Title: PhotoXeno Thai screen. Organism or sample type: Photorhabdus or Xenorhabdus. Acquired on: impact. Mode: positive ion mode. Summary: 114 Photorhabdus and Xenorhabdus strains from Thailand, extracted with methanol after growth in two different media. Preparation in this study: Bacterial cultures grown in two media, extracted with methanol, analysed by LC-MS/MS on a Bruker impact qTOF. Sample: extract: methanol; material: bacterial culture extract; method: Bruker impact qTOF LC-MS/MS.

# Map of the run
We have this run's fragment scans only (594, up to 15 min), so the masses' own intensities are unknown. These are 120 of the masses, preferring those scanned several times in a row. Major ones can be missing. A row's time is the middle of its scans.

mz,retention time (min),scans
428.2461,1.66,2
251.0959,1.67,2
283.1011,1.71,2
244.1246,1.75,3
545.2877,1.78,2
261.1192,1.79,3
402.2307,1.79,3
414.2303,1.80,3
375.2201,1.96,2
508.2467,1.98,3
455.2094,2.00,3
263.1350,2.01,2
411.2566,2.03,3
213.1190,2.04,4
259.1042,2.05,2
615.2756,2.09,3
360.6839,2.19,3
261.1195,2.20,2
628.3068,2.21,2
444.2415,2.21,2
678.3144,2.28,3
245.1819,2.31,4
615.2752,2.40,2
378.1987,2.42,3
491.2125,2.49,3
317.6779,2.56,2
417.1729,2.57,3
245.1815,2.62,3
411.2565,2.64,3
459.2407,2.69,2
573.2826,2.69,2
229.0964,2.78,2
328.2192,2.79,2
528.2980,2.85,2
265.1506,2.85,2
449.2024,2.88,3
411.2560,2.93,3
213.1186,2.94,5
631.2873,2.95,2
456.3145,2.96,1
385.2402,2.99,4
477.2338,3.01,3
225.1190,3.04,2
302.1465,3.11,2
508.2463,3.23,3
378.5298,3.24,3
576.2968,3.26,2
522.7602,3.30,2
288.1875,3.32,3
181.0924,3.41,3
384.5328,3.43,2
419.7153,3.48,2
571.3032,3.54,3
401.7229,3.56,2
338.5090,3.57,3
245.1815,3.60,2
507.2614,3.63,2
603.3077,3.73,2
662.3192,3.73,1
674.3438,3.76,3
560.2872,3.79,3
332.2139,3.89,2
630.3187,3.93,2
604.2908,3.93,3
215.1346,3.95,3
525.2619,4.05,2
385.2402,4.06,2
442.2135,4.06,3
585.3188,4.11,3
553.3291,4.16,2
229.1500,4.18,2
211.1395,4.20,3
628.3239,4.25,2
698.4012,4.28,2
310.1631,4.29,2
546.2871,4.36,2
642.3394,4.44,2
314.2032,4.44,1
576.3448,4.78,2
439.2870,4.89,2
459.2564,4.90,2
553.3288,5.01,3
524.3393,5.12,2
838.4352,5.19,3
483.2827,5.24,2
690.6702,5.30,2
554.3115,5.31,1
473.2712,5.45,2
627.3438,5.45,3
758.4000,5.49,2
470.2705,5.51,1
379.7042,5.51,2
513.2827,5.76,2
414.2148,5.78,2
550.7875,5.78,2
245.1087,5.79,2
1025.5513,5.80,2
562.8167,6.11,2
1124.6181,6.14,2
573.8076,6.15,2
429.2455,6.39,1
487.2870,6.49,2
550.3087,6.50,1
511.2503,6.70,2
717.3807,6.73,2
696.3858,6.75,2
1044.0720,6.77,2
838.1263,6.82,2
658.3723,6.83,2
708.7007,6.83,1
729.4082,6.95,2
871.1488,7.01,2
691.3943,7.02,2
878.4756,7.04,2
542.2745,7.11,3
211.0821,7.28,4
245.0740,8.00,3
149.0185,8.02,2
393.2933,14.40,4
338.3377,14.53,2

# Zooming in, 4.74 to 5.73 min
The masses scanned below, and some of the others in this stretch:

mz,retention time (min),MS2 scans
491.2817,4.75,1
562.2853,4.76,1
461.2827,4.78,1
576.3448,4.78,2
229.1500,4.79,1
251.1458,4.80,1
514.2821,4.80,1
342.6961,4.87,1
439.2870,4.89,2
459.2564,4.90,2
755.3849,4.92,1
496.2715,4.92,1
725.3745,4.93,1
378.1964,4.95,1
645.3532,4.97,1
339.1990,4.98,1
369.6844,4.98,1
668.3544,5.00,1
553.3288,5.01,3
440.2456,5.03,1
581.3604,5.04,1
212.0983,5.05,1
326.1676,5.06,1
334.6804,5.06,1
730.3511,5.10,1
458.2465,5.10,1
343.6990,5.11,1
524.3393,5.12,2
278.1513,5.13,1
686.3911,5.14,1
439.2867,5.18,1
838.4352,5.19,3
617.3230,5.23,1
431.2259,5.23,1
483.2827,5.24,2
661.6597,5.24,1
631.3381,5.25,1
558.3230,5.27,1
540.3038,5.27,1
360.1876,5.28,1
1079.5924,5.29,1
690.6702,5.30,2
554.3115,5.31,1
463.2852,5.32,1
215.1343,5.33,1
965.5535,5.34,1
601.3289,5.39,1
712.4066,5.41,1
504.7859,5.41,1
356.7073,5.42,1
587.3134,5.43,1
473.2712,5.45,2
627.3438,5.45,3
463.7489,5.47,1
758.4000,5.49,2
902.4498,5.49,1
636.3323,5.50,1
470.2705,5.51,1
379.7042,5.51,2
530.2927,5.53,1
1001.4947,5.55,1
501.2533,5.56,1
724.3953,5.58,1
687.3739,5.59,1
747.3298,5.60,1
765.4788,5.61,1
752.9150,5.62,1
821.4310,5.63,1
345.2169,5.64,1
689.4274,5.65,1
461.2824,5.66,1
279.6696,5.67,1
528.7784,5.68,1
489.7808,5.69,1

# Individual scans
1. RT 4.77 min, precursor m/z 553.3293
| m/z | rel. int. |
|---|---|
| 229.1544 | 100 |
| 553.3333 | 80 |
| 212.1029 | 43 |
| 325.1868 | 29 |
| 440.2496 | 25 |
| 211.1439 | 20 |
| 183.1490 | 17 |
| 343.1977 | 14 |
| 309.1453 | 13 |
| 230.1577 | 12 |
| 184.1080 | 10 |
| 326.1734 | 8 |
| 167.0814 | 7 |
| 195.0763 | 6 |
Ion C26H45N6O7+, likely [M+H]+ of C26H44N6O7; structure open.
Peak assignments: 167.0814: C8H11N2O2+; 184.1080: C8H14N3O2+; 195.0763: C9H11N2O3+; 211.1439: C11H19N2O2+; 212.1029: C9H14N3O3+; 309.1453: C15H21N2O5+; 325.1868: C15H25N4O4+; 553.3333: C26H45N6O7+ precursor

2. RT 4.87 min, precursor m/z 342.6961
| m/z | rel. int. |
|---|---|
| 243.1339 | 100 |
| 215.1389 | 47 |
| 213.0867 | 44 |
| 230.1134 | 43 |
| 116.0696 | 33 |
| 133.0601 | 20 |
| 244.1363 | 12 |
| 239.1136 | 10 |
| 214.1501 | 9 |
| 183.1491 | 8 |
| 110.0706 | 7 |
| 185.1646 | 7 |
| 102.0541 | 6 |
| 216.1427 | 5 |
Small ions: 116.0696 C5H10NO2+, 102.0541 C4H8NO2+.

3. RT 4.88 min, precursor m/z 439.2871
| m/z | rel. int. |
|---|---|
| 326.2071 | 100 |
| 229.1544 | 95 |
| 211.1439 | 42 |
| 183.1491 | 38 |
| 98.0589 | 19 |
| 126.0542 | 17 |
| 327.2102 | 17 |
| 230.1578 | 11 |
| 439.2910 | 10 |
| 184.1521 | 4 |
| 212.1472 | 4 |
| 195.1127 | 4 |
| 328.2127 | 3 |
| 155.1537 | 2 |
Ion C22H39N4O5+, likely [M+H]+ of C22H38N4O5; structure open. Likely class: Polypeptides.
Structure candidates for C22H38N4O5 [M+H]+, most likely first: CC(C)CC(N)C(=O)N1CCCC1C(=O)N1CCCC1C(=O)NC(CC(C)C)C(=O)O (0.09); CCC(C)C(N)C(=O)N1CCCC1C(=O)N1CCCC1C(=O)NC(CC(C)C)C(=O)O (in silico) (0.07); CCC(C)C(NC(=O)C1CCCN1C(=O)C1CCCN1C(=O)C(N)CC(C)C)C(=O)O (in silico) (0.04); CCC(C)C(N)C(=O)N1CCCC1C(=O)N1CCCC1C(=O)NC(C(=O)O)C(C)CC (in silico) (0.04); not listed (0.76)
Peak assignments: 98.0589: C5H8NO+; 126.0542: C6H8NO2+; 211.1439: C11H19N2O2+; 439.2910: C22H39N4O5+ precursor

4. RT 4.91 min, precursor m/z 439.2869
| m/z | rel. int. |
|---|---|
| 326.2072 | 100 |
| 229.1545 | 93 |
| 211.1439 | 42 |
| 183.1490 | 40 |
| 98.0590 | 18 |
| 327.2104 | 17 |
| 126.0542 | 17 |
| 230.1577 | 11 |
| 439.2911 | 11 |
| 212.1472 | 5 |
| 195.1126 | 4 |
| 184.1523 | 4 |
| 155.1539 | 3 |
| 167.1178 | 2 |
Ion C22H39N4O5+, likely [M+H]+ of C22H38N4O5; structure open. Likely class: Polypeptides.
Structure candidates for C22H38N4O5 [M+H]+, most likely first: CC(C)CC(N)C(=O)N1CCCC1C(=O)N1CCCC1C(=O)NC(CC(C)C)C(=O)O (0.09); CCC(C)C(N)C(=O)N1CCCC1C(=O)N1CCCC1C(=O)NC(CC(C)C)C(=O)O (in silico) (0.07); CCC(C)C(NC(=O)C1CCCN1C(=O)C1CCCN1C(=O)C(N)CC(C)C)C(=O)O (in silico) (0.04); CCC(C)C(N)C(=O)N1CCCC1C(=O)N1CCCC1C(=O)NC(C(=O)O)C(C)CC (in silico) (0.04); not listed (0.76)
Peak assignments: 98.0590: C5H8NO+; 126.0542: C6H8NO2+; 195.1126: C10H15N2O2+; 211.1439: C11H19N2O2+; 439.2911: C22H39N4O5+ precursor

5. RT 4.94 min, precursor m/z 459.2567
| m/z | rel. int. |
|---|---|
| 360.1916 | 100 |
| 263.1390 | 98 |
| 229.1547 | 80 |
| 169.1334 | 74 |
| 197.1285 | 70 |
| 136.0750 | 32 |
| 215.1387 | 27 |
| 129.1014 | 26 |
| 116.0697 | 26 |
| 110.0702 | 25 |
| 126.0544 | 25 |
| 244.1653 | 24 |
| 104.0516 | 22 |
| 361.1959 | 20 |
Ion C24H35N4O5+, likely [M+H]+ of C24H34N4O5; structure open. Likely class: Polypeptides.
Structure candidates for C24H34N4O5 [M+H]+, most likely first: CC(C)C(N)C(=O)N1CCCC1C(=O)N1CCCC1C(=O)NC(Cc1ccccc1)C(=O)O (in silico) (0.21); not listed (0.79)
Peak assignments: 110.0702: C5H8N3+; 116.0697: C5H10NO2+; 126.0544: C6H8NO2+; 136.0750: C8H10NO+; 169.1334: C9H17N2O+; 197.1285: C10H17N2O2+; 360.1916: C19H26N3O4+ (loss of C5H9NO)

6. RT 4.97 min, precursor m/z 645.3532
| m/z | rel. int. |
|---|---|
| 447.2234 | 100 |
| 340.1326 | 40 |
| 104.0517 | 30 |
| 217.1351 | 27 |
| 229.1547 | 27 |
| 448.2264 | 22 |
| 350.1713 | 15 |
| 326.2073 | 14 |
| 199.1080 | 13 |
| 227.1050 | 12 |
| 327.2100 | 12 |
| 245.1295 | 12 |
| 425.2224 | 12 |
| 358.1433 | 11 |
Ion C32H49N6O8+, likely [M+H]+ of C32H48N6O8; structure open.
Peak assignments: 199.1080: C9H15N2O3+; 340.1326: C23H18NO2+; 358.1433: C16H24NO8+; 447.2234: C22H31N4O6+

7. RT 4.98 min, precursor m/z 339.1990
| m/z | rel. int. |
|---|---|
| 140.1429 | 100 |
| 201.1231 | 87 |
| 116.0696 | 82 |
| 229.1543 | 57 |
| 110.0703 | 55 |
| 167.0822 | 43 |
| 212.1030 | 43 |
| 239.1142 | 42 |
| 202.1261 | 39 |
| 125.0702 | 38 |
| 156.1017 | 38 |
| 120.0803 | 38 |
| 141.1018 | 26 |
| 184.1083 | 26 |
Small ions: 140.1429 C9H18N+, 116.0696 C5H10NO2+.

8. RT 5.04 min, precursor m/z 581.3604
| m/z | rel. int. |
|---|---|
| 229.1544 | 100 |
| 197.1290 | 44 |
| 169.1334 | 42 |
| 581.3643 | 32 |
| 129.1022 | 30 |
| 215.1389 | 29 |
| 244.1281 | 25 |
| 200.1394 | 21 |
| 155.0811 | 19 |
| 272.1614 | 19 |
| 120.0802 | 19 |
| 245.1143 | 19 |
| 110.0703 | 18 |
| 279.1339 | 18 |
Unknown.

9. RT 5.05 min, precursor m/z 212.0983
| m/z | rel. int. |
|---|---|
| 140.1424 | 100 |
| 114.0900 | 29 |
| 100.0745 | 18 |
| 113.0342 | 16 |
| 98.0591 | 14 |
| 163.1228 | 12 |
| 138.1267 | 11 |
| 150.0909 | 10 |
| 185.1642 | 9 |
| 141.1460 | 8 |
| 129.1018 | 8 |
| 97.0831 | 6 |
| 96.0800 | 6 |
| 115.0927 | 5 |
Ion formula C4H14N5O5+; adduct and structure open. May be an in-source fragment. Much of the strong signal is not assigned to this ion.

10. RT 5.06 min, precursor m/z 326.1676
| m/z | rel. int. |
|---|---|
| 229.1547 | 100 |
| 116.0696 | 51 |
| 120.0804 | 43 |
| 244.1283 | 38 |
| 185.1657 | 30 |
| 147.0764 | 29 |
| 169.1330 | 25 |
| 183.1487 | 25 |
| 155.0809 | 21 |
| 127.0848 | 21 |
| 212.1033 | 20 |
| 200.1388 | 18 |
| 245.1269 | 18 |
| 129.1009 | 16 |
Small ions: 116.0696 C5H10NO2+. Tentative formulas, best first: C15H24N3O5+ 0.15.

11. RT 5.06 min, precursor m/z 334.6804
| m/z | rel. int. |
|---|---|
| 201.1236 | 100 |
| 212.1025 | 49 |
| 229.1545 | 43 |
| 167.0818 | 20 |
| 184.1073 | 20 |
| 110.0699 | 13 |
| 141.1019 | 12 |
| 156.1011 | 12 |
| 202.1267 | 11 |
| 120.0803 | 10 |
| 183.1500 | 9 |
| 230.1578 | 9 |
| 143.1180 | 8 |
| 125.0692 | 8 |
No annotation.

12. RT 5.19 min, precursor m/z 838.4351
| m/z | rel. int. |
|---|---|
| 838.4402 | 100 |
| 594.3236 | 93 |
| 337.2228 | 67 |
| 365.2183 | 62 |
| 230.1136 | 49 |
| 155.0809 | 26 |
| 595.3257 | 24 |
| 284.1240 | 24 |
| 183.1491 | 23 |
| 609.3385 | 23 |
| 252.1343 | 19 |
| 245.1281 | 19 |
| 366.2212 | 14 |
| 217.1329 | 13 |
[M+H]+ of C41H59N9O10; a weak lead is CCC(C)C(NC(=O)C1CCCN1C(=O)CNC(=O)C1CCCN1C(=O)C(Cc1ccccc1)NC(=O)C1CCCN1)C(=O)N1CCCC1C(=O)NC(CC(N)=O)C(=O)O or something close to it. Likely class: Peptidomimetics.
Peak assignments: 155.0809: C7H11N2O2+; 217.1329: C13H17N2O+; 838.4402: C41H60N9O10+ precursor

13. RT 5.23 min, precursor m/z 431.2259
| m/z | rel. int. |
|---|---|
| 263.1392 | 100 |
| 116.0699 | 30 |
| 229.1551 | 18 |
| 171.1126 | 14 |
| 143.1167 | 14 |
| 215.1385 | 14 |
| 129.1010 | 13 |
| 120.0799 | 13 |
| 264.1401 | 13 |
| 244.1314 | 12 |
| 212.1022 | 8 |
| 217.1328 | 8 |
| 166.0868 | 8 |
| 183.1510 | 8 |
Small ions: 116.0699 C5H10NO2+. Tentative formulas, best first: C22H31N4O5+ 0.12.

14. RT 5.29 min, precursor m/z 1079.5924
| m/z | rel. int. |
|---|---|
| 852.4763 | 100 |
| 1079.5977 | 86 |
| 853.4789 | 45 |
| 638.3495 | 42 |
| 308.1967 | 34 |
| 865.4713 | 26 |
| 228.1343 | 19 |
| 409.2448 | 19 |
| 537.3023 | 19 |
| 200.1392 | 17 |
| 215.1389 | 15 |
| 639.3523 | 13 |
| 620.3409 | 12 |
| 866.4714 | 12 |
[M+H]+ of C49H82N12O15; a weak lead is CCC(C)C(NC(=O)C(N)CC(N)=O)C(=O)N1CCCC1C(=O)N1CCCC1C(=O)NC(CC(C)C)C(=O)NC(C(=O)NC(CCC(N)=O)C(=O)NC(C(=O)N1CCCC1C(=O)NC(C(=O)O)C(C)C)C(C)O)C(C)O or something close to it. Likely class: Polypeptides.
Structure candidates for C49H82N12O15 [M+H]+, most likely first: CCC(C)C(NC(=O)C(N)CC(N)=O)C(=O)N1CCCC1C(=O)N1CCCC1C(=O)NC(CC(C)C)C(=O)NC(C(=O)NC(CCC(N)=O)C(=O)NC(C(=O)N1CCCC1C(=O)NC(C(=O)O)C(C)C)C(C)O)C(C)O (0.34); CC(C)CC(NC(=O)C1CCCN1C(=O)C1CCCN1C(=O)C(CC(C)C)NC(=O)C(N)CC(N)=O)C(=O)NC(C(=O)NC(CCC(N)=O)C(=O)NC(C(=O)N1CCCC1C(=O)NC(C(=O)O)C(C)C)C(C)O)C(C)O (in silico) (0.03); not listed (0.63)
Peak assignments: 200.1392: C9H18N3O2+; 1079.5977: C49H83N12O15+ precursor

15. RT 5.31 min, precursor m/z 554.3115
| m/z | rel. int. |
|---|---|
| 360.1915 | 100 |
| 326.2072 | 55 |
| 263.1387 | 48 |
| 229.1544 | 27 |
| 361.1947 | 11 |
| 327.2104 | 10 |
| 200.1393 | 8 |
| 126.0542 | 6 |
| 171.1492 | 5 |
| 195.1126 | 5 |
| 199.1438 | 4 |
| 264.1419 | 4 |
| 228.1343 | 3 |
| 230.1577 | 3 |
Ion C26H44N5O8+, likely [M+H]+ of C26H43N5O8; structure open. A better scan would help confirm this.
Peak assignments: 126.0542: C6H8NO2+; 171.1492: C9H19N2O+; 195.1126: C10H15N2O2+; 199.1438: C10H19N2O2+; 200.1393: C9H18N3O2+

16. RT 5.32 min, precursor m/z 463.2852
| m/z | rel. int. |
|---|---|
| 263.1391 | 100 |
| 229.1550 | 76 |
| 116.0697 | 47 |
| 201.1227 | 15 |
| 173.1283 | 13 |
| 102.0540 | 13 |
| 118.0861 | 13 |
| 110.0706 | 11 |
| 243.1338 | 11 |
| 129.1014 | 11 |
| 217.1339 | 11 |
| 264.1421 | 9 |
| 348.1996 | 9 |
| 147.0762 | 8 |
Tentative composition C22H40N4NaO5+. Another ion of the same compound would help confirm this.
Peak assignments: 102.0540: C4H8NO2+; 110.0706: C5H8N3+; 116.0697: C5H10NO2+; 118.0861: C5H12NO2+; 217.1339: C13H17N2O+

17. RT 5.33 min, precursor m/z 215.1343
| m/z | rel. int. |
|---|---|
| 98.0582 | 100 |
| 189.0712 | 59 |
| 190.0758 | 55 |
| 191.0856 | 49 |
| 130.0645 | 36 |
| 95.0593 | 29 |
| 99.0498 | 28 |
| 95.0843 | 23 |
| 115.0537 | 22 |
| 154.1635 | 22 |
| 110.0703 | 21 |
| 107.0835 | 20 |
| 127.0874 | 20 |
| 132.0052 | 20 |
Tentative composition C6H15N8O+. May be an in-source fragment. Much of the strong signal is not assigned to this ion.

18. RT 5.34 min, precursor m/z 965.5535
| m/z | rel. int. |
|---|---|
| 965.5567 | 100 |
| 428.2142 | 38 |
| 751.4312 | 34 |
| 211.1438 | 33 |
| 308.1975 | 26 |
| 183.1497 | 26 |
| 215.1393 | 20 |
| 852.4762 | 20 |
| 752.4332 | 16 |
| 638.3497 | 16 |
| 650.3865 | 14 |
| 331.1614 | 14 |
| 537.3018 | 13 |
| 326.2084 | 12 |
Ion C45H77N10O13+, likely [M+H]+ of C45H76N10O13; structure open. Likely class: Polypeptides.
Structure candidates for C45H76N10O13 [M+H]+, most likely first: CCC(C)C(N)C(=O)N1CCCC1C(=O)N1CCCC1C(=O)NC(CC(C)C)C(=O)NC(C(=O)NC(CCC(N)=O)C(=O)NC(C(=O)N1CCCC1C(=O)NC(C(=O)O)C(C)C)C(C)O)C(C)O (0.51); not listed (0.49)
Peak assignments: 211.1438: C11H19N2O2+; 965.5567: C45H77N10O13+ precursor

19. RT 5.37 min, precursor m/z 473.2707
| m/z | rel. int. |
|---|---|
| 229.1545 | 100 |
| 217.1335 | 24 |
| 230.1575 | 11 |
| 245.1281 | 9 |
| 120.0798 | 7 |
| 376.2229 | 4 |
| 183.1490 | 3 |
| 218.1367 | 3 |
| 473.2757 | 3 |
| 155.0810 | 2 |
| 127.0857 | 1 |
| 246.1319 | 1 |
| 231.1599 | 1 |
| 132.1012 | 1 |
Ion C25H37N4O5+, likely [M+H]+ of C25H36N4O5; structure open. Likely class: Polypeptides.
Structure candidates for C25H36N4O5 [M+H]+, most likely first: CCC(C)C(NC(=O)C1CCCN1C(=O)C(Cc1ccccc1)NC(=O)C1CCCN1)C(=O)O (in silico) (0.19); CC(C)CC(NC(=O)C1CCCN1C(=O)C(Cc1ccccc1)NC(=O)C1CCCN1)C(=O)O (in silico) (0.03); not listed (0.78)
Peak assignments: 217.1335: C13H17N2O+; 473.2757: C25H37N4O5+ precursor

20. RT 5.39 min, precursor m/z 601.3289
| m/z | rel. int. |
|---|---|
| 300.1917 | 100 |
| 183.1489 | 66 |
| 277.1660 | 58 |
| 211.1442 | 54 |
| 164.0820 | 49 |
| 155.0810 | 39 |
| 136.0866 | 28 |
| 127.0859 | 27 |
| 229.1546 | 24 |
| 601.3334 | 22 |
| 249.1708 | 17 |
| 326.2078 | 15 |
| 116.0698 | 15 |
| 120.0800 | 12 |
Ion C30H45N6O7+, likely [M+H]+ of C30H44N6O7; structure open. Likely class: Polypeptides.
Peak assignments: 116.0698: C5H10NO2+; 127.0859: C6H11N2O+; 136.0866: C7H10N3+; 155.0810: C7H11N2O2+; 164.0820: C8H10N3O+; 211.1442: C11H19N2O2+; 601.3334: C30H45N6O7+ precursor

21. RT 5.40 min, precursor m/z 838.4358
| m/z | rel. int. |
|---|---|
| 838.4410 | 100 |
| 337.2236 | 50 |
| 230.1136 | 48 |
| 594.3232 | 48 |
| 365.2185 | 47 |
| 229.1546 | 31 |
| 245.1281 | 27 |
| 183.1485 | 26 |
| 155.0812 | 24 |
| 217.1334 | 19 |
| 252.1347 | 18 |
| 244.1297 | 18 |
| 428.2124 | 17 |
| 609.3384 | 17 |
Ion C41H60N9O10+, likely [M+H]+ of C41H59N9O10; structure open. Likely class: Peptidomimetics.
Structure candidates for C41H59N9O10 [M+H]+, most likely first: CCC(C)C(NC(=O)C1CCCN1C(=O)CNC(=O)C1CCCN1C(=O)C(Cc1ccccc1)NC(=O)C1CCCN1)C(=O)N1CCCC1C(=O)NC(CC(N)=O)C(=O)O (0.52); CC(C)CC(NC(=O)C1CCCN1C(=O)CNC(=O)C1CCCN1C(=O)C(Cc1ccccc1)NC(=O)C1CCCN1)C(=O)N1CCCC1C(=O)NC(CC(N)=O)C(=O)O (in silico) (0.05); not listed (0.43)
Peak assignments: 155.0812: C7H11N2O2+; 217.1334: C13H17N2O+; 838.4410: C41H60N9O10+ precursor

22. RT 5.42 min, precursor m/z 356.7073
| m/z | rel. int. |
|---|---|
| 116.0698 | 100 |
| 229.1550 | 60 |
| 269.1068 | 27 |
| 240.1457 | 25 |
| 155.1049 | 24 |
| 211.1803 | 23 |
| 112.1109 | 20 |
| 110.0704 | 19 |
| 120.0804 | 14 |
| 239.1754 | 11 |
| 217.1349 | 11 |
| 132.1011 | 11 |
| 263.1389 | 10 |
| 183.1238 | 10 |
Small ions: 116.0698 C5H10NO2+, 112.1109 C7H14N+.

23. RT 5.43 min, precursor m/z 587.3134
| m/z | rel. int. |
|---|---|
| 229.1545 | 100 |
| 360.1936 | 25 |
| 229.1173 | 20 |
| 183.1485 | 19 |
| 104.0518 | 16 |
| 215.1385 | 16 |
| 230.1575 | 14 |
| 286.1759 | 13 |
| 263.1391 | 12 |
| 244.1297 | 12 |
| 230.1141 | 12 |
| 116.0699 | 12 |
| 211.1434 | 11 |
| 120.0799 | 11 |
Ion C29H43N6O7+, likely [M+H]+ of C29H42N6O7; structure open. Likely class: Polypeptides. A better scan would help confirm this.
Peak assignments: 116.0699: C5H10NO2+; 211.1434: C11H19N2O2+

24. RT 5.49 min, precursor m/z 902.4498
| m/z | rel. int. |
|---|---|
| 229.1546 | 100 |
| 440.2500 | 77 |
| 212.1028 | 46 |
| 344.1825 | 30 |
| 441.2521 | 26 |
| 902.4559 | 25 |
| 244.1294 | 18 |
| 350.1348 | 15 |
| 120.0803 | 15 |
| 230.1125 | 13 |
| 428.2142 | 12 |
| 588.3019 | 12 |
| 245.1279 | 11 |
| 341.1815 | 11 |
Ion C42H64N9O13+, likely [M+H]+ of C42H63N9O13; structure open.
Peak assignments: 212.1028: C9H14N3O3+; 902.4559: C42H64N9O13+ precursor

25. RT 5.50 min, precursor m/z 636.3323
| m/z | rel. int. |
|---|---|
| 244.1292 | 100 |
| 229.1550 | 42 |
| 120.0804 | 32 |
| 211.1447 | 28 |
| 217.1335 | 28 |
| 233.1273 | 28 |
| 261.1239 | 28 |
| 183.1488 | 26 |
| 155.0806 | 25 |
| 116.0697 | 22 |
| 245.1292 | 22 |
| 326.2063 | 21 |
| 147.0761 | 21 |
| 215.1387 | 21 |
Ion C34H46N5O7+, likely [M+H]+ of C34H45N5O7; structure open.
Peak assignments: 116.0697: C5H10NO2+; 147.0761: C5H11N2O3+; 155.0806: C7H11N2O2+; 217.1335: C13H17N2O+; 233.1273: C13H17N2O2+

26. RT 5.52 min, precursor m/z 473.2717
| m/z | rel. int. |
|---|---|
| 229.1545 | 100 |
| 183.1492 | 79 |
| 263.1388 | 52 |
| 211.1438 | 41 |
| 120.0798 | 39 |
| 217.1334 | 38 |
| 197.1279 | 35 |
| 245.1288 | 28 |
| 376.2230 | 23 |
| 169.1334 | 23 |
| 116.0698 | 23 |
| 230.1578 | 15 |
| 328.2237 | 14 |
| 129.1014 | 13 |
Ion C25H37N4O5+, likely [M+H]+ of C25H36N4O5; structure open. Likely class: Polypeptides.
Structure candidates for C25H36N4O5 [M+H]+, most likely first: CCC(C)C(NC(=O)C1CCCN1C(=O)C(Cc1ccccc1)NC(=O)C1CCCN1)C(=O)O (in silico) (0.11); CC(C)CC(NC(=O)C1CCCN1C(=O)C(Cc1ccccc1)NC(=O)C1CCCN1)C(=O)O (in silico) (0.06); not listed (0.83)
Peak assignments: 116.0698: C5H10NO2+; 169.1334: C9H17N2O+; 197.1279: C10H17N2O2+; 211.1438: C11H19N2O2+; 217.1334: C13H17N2O+; 376.2230: C20H30N3O4+ (loss of C5H7NO)

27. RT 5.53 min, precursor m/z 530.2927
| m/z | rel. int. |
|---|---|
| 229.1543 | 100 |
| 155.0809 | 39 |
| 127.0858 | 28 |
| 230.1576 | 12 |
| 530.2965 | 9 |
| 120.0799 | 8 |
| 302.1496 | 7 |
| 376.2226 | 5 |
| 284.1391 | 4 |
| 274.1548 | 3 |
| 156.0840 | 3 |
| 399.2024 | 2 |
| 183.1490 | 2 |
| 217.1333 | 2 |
Ion C27H40N5O6+, likely [M+H]+ of C27H39N5O6; structure open. Likely class: Polypeptides.
Structure candidates for C27H39N5O6 [M+H]+, most likely first: CCC(C)C(NC(=O)C1CCCN1C(=O)C(Cc1ccccc1)NC(=O)C1CCCN1C(=O)CN)C(=O)O (0.49); CC(C)CC(NC(=O)C1CCCN1C(=O)C(Cc1ccccc1)NC(=O)C1CCCN1C(=O)CN)C(=O)O (0.21); not listed (0.30)
Peak assignments: 127.0858: C6H11N2O+; 155.0809: C7H11N2O2+; 302.1496: C16H20N3O3+; 530.2965: C27H40N5O6+ precursor

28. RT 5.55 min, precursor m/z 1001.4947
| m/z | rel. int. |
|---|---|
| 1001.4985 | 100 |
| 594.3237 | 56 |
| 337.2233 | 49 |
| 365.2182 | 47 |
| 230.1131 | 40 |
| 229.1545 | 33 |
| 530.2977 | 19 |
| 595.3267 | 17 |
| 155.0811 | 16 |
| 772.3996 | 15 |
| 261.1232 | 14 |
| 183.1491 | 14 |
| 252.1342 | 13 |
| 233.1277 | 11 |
[M+H]+ of C50H68N10O12; a weak lead is CCC(C)C(NC(=O)C1CCCN1C(=O)CNC(=O)C1CCCN1C(=O)C(Cc1ccccc1)NC(=O)C1CCCN1C(=O)C(N)Cc1ccc(O)cc1)C(=O)N1CCCC1C(=O)NC(CC(N)=O)C(=O)O or something close to it. Likely class: Carboxylic acids and derivatives.
Structure candidates for C50H68N10O12 [M+H]+, most likely first: CCC(C)C(NC(=O)C1CCCN1C(=O)CNC(=O)C1CCCN1C(=O)C(Cc1ccccc1)NC(=O)C1CCCN1C(=O)C(N)Cc1ccc(O)cc1)C(=O)N1CCCC1C(=O)NC(CC(N)=O)C(=O)O (0.38); not listed (0.62)
Peak assignments: 155.0811: C7H11N2O2+; 233.1277: C13H17N2O2+; 1001.4985: C50H69N10O12+ precursor

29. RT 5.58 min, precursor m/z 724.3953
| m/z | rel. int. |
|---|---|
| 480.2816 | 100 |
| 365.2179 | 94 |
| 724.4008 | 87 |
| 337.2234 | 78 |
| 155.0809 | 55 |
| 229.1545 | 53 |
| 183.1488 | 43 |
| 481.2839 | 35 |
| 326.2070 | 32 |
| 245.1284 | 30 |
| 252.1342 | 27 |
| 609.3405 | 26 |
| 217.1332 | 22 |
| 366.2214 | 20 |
Ion C37H54N7O8+, likely [M+H]+ of C37H53N7O8; structure open. Likely class: Polypeptides.
Structure candidates for C37H53N7O8 [M+H]+, most likely first: CCC(C)C(NC(=O)C1CCCN1C(=O)CNC(=O)C1CCCN1C(=O)C(Cc1ccccc1)NC(=O)C1CCCN1)C(=O)N1CCCC1C(=O)O (in silico) (0.15); CC(C)CC(NC(=O)C1CCCN1C(=O)CNC(=O)C1CCCN1C(=O)C(Cc1ccccc1)NC(=O)C1CCCN1)C(=O)N1CCCC1C(=O)O (in silico) (0.03); not listed (0.82)
Peak assignments: 155.0809: C7H11N2O2+; 217.1332: C13H17N2O+; 724.4008: C37H54N7O8+ precursor

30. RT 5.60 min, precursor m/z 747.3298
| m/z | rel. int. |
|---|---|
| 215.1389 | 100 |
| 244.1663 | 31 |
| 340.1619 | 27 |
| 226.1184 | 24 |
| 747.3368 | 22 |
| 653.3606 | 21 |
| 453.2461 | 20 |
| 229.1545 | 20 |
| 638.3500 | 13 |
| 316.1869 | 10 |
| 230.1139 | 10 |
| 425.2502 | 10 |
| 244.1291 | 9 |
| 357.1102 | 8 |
Unassigned.

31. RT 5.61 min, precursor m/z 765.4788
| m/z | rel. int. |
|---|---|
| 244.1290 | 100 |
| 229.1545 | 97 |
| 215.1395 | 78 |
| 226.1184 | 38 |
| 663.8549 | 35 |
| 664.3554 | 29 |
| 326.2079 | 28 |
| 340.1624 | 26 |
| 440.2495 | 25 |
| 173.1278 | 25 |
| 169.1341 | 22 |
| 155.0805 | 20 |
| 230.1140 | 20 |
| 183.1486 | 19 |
Not annotated.

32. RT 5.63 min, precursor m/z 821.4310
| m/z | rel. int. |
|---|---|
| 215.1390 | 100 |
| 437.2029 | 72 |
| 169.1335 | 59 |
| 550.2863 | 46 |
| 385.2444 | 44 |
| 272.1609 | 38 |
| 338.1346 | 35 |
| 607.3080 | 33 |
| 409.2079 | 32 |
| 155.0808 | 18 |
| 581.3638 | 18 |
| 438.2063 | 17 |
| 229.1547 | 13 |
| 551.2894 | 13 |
Ion C38H61N8O12+, likely [M+H]+ of C38H60N8O12; structure open. Likely class: Polypeptides.
Structure candidates for C38H60N8O12 [M+H]+, most likely first: CC(C)CC(NC(=O)C(NC(=O)C1CCCN1C(=O)C(CCC(=O)O)NC(=O)C1CCC(=O)N1)C(C)C)C(=O)NCC(=O)N1CCCC1C(=O)NC(C(=O)O)C(C)C (in silico) (0.20); not listed (0.80)
Peak assignments: 155.0808: C7H11N2O2+; 169.1335: C9H17N2O+

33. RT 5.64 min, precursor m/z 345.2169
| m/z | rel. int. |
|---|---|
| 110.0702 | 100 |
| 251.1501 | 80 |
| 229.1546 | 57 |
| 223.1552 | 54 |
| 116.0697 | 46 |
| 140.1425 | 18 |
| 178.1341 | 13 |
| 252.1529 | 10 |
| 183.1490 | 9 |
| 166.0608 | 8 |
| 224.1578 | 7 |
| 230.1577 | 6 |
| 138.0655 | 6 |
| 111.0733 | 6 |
Probably not a sample metabolite as such: magnesium adduct ion, MgC13H34N2O5Na+.

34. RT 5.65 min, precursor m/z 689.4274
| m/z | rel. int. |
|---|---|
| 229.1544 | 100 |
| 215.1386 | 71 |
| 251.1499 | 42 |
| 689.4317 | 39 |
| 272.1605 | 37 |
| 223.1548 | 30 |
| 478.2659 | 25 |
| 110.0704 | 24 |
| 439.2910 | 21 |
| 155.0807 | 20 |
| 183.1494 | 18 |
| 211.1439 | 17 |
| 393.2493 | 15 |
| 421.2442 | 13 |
[M+H]+ of C34H56N8O7; a weak lead is CC(C)CC(N)C(=O)NC(Cc1cnc[nH]1)C(=O)NC(CC(C)C)C(=O)N1CCCC1C(=O)NC(CC(C)C)C(=O)N1CCCC1C(=O)O or something close to it.
Peak assignments: 110.0704: C5H8N3+; 155.0807: C7H11N2O2+; 211.1439: C11H19N2O2+; 478.2659: C23H36N5O6+; 689.4317: C34H57N8O7+ precursor

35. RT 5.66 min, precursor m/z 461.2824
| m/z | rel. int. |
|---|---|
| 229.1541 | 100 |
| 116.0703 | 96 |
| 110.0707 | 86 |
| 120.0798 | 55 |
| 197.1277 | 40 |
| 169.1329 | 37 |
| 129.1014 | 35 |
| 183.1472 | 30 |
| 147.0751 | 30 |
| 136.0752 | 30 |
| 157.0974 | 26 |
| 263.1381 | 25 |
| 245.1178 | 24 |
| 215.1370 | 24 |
Small ions: 116.0703 C5H10NO2+. Tentative formulas, best first: C22H41N2O8+ 0.12.

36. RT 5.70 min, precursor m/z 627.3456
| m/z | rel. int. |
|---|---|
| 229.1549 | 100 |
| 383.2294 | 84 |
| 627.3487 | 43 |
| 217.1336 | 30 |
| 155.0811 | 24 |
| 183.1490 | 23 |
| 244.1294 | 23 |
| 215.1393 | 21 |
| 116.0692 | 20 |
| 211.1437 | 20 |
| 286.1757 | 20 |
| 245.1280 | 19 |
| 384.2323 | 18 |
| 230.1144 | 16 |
Ion C32H47N6O7+, likely [M+H]+ of C32H46N6O7; structure open. Likely class: Polypeptides.
Structure candidates for C32H46N6O7 [M+H]+, most likely first: Isoleucine, L-prolyl-phenylalanyl-prolylglycyl-prolyl-, CCC(C)C(NC(=O)C1CCCN1C(=O)CNC(=O)C1CCCN1C(=O)C(Cc1ccccc1)NC(=O)C1CCCN1)C(=O)O (0.20); CC(C)CC(NC(=O)C1CCCN1C(=O)CNC(=O)C1CCCN1C(=O)C(N)Cc1ccccc1)C(=O)N1CCCC1C(=O)O (in silico) (0.04); not listed (0.76)
Peak assignments: 116.0692: C5H10NO2+; 155.0811: C7H11N2O2+; 211.1437: C11H19N2O2+; 217.1336: C13H17N2O+; 245.1280: C14H17N2O2+; 627.3487: C32H47N6O7+ precursor

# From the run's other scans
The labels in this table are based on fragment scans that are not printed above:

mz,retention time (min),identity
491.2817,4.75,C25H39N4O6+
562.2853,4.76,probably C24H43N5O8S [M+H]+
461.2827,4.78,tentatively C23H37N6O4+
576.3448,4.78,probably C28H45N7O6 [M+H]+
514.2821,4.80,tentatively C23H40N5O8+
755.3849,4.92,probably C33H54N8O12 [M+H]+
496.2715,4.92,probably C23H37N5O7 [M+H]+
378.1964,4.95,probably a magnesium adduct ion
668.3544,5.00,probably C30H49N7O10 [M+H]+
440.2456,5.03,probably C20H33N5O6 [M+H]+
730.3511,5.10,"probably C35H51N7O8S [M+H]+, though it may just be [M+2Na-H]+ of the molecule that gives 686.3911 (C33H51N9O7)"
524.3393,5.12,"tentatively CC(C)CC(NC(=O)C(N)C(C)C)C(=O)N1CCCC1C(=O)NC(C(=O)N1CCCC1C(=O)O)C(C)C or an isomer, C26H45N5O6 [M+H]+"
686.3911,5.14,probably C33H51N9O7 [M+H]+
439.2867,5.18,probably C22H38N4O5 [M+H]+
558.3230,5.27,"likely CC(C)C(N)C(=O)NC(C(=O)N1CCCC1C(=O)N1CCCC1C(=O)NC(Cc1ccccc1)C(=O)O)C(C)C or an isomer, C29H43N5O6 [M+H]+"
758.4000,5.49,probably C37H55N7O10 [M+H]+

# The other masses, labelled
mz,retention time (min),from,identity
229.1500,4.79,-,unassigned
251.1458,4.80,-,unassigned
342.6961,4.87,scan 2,unassigned
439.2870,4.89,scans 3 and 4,probably C22H38N4O5 [M+H]+
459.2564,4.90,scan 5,probably C24H34N4O5 [M+H]+
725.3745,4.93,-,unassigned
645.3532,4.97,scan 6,probably C32H48N6O8 [M+H]+
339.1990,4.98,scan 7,unassigned
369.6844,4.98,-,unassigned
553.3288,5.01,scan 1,probably C26H44N6O7 [M+H]+
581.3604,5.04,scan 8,unassigned
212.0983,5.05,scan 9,probably C4H14N5O5+ (the spectrum may be mixed)
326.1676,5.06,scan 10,unassigned
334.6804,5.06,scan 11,unassigned
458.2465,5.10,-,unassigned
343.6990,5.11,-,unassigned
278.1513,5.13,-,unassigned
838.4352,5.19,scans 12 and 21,"tentatively CCC(C)C(NC(=O)C1CCCN1C(=O)CNC(=O)C1CCCN1C(=O)C(Cc1ccccc1)NC(=O)C1CCCN1)C(=O)N1CCCC1C(=O)NC(CC(N)=O)C(=O)O or an isomer, C41H59N9O10 [M+H]+"
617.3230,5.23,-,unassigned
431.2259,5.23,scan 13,unassigned
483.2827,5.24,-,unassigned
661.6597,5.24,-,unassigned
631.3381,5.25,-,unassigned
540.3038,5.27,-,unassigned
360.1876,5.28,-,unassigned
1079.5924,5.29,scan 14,"tentatively CCC(C)C(NC(=O)C(N)CC(N)=O)C(=O)N1CCCC1C(=O)N1CCCC1C(=O)NC(CC(C)C)C(=O)NC(C(=O)NC(CCC(N)=O)C(=O)NC(C(=O)N1CCCC1C(=O)NC(C(=O)O)C(C)C)C(C)O)C(C)O or an isomer, C49H82N12O15 [M+H]+"
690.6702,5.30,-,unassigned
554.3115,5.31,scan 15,probably C26H43N5O8 [M+H]+
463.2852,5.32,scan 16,tentatively C22H40N4NaO5+
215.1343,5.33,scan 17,tentatively C6H15N8O+ (the spectrum may be mixed)
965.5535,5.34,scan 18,probably C45H76N10O13 [M+H]+
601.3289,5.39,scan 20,probably C30H44N6O7 [M+H]+
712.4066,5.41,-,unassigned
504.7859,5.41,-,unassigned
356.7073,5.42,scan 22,unassigned
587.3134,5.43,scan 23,probably C29H42N6O7 [M+H]+
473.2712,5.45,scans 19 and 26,probably C25H36N4O5 [M+H]+
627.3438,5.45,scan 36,probably C32H46N6O7 [M+H]+
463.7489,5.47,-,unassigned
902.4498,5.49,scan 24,probably C42H63N9O13 [M+H]+
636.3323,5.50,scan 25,probably C34H45N5O7 [M+H]+
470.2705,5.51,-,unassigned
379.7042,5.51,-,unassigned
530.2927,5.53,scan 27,probably C27H39N5O6 [M+H]+
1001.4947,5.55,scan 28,"tentatively CCC(C)C(NC(=O)C1CCCN1C(=O)CNC(=O)C1CCCN1C(=O)C(Cc1ccccc1)NC(=O)C1CCCN1C(=O)C(N)Cc1ccc(O)cc1)C(=O)N1CCCC1C(=O)NC(CC(N)=O)C(=O)O or an isomer, C50H68N10O12 [M+H]+"
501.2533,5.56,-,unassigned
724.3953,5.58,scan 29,probably C37H53N7O8 [M+H]+
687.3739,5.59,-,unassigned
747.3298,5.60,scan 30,unassigned
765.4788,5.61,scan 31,unassigned
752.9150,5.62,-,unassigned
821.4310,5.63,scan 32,probably C38H60N8O12 [M+H]+
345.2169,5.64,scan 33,probably a magnesium adduct ion
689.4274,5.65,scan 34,"tentatively CC(C)CC(N)C(=O)NC(Cc1cnc[nH]1)C(=O)NC(CC(C)C)C(=O)N1CCCC1C(=O)NC(CC(C)C)C(=O)N1CCCC1C(=O)O or an isomer, C34H56N8O7 [M+H]+"
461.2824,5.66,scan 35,unassigned
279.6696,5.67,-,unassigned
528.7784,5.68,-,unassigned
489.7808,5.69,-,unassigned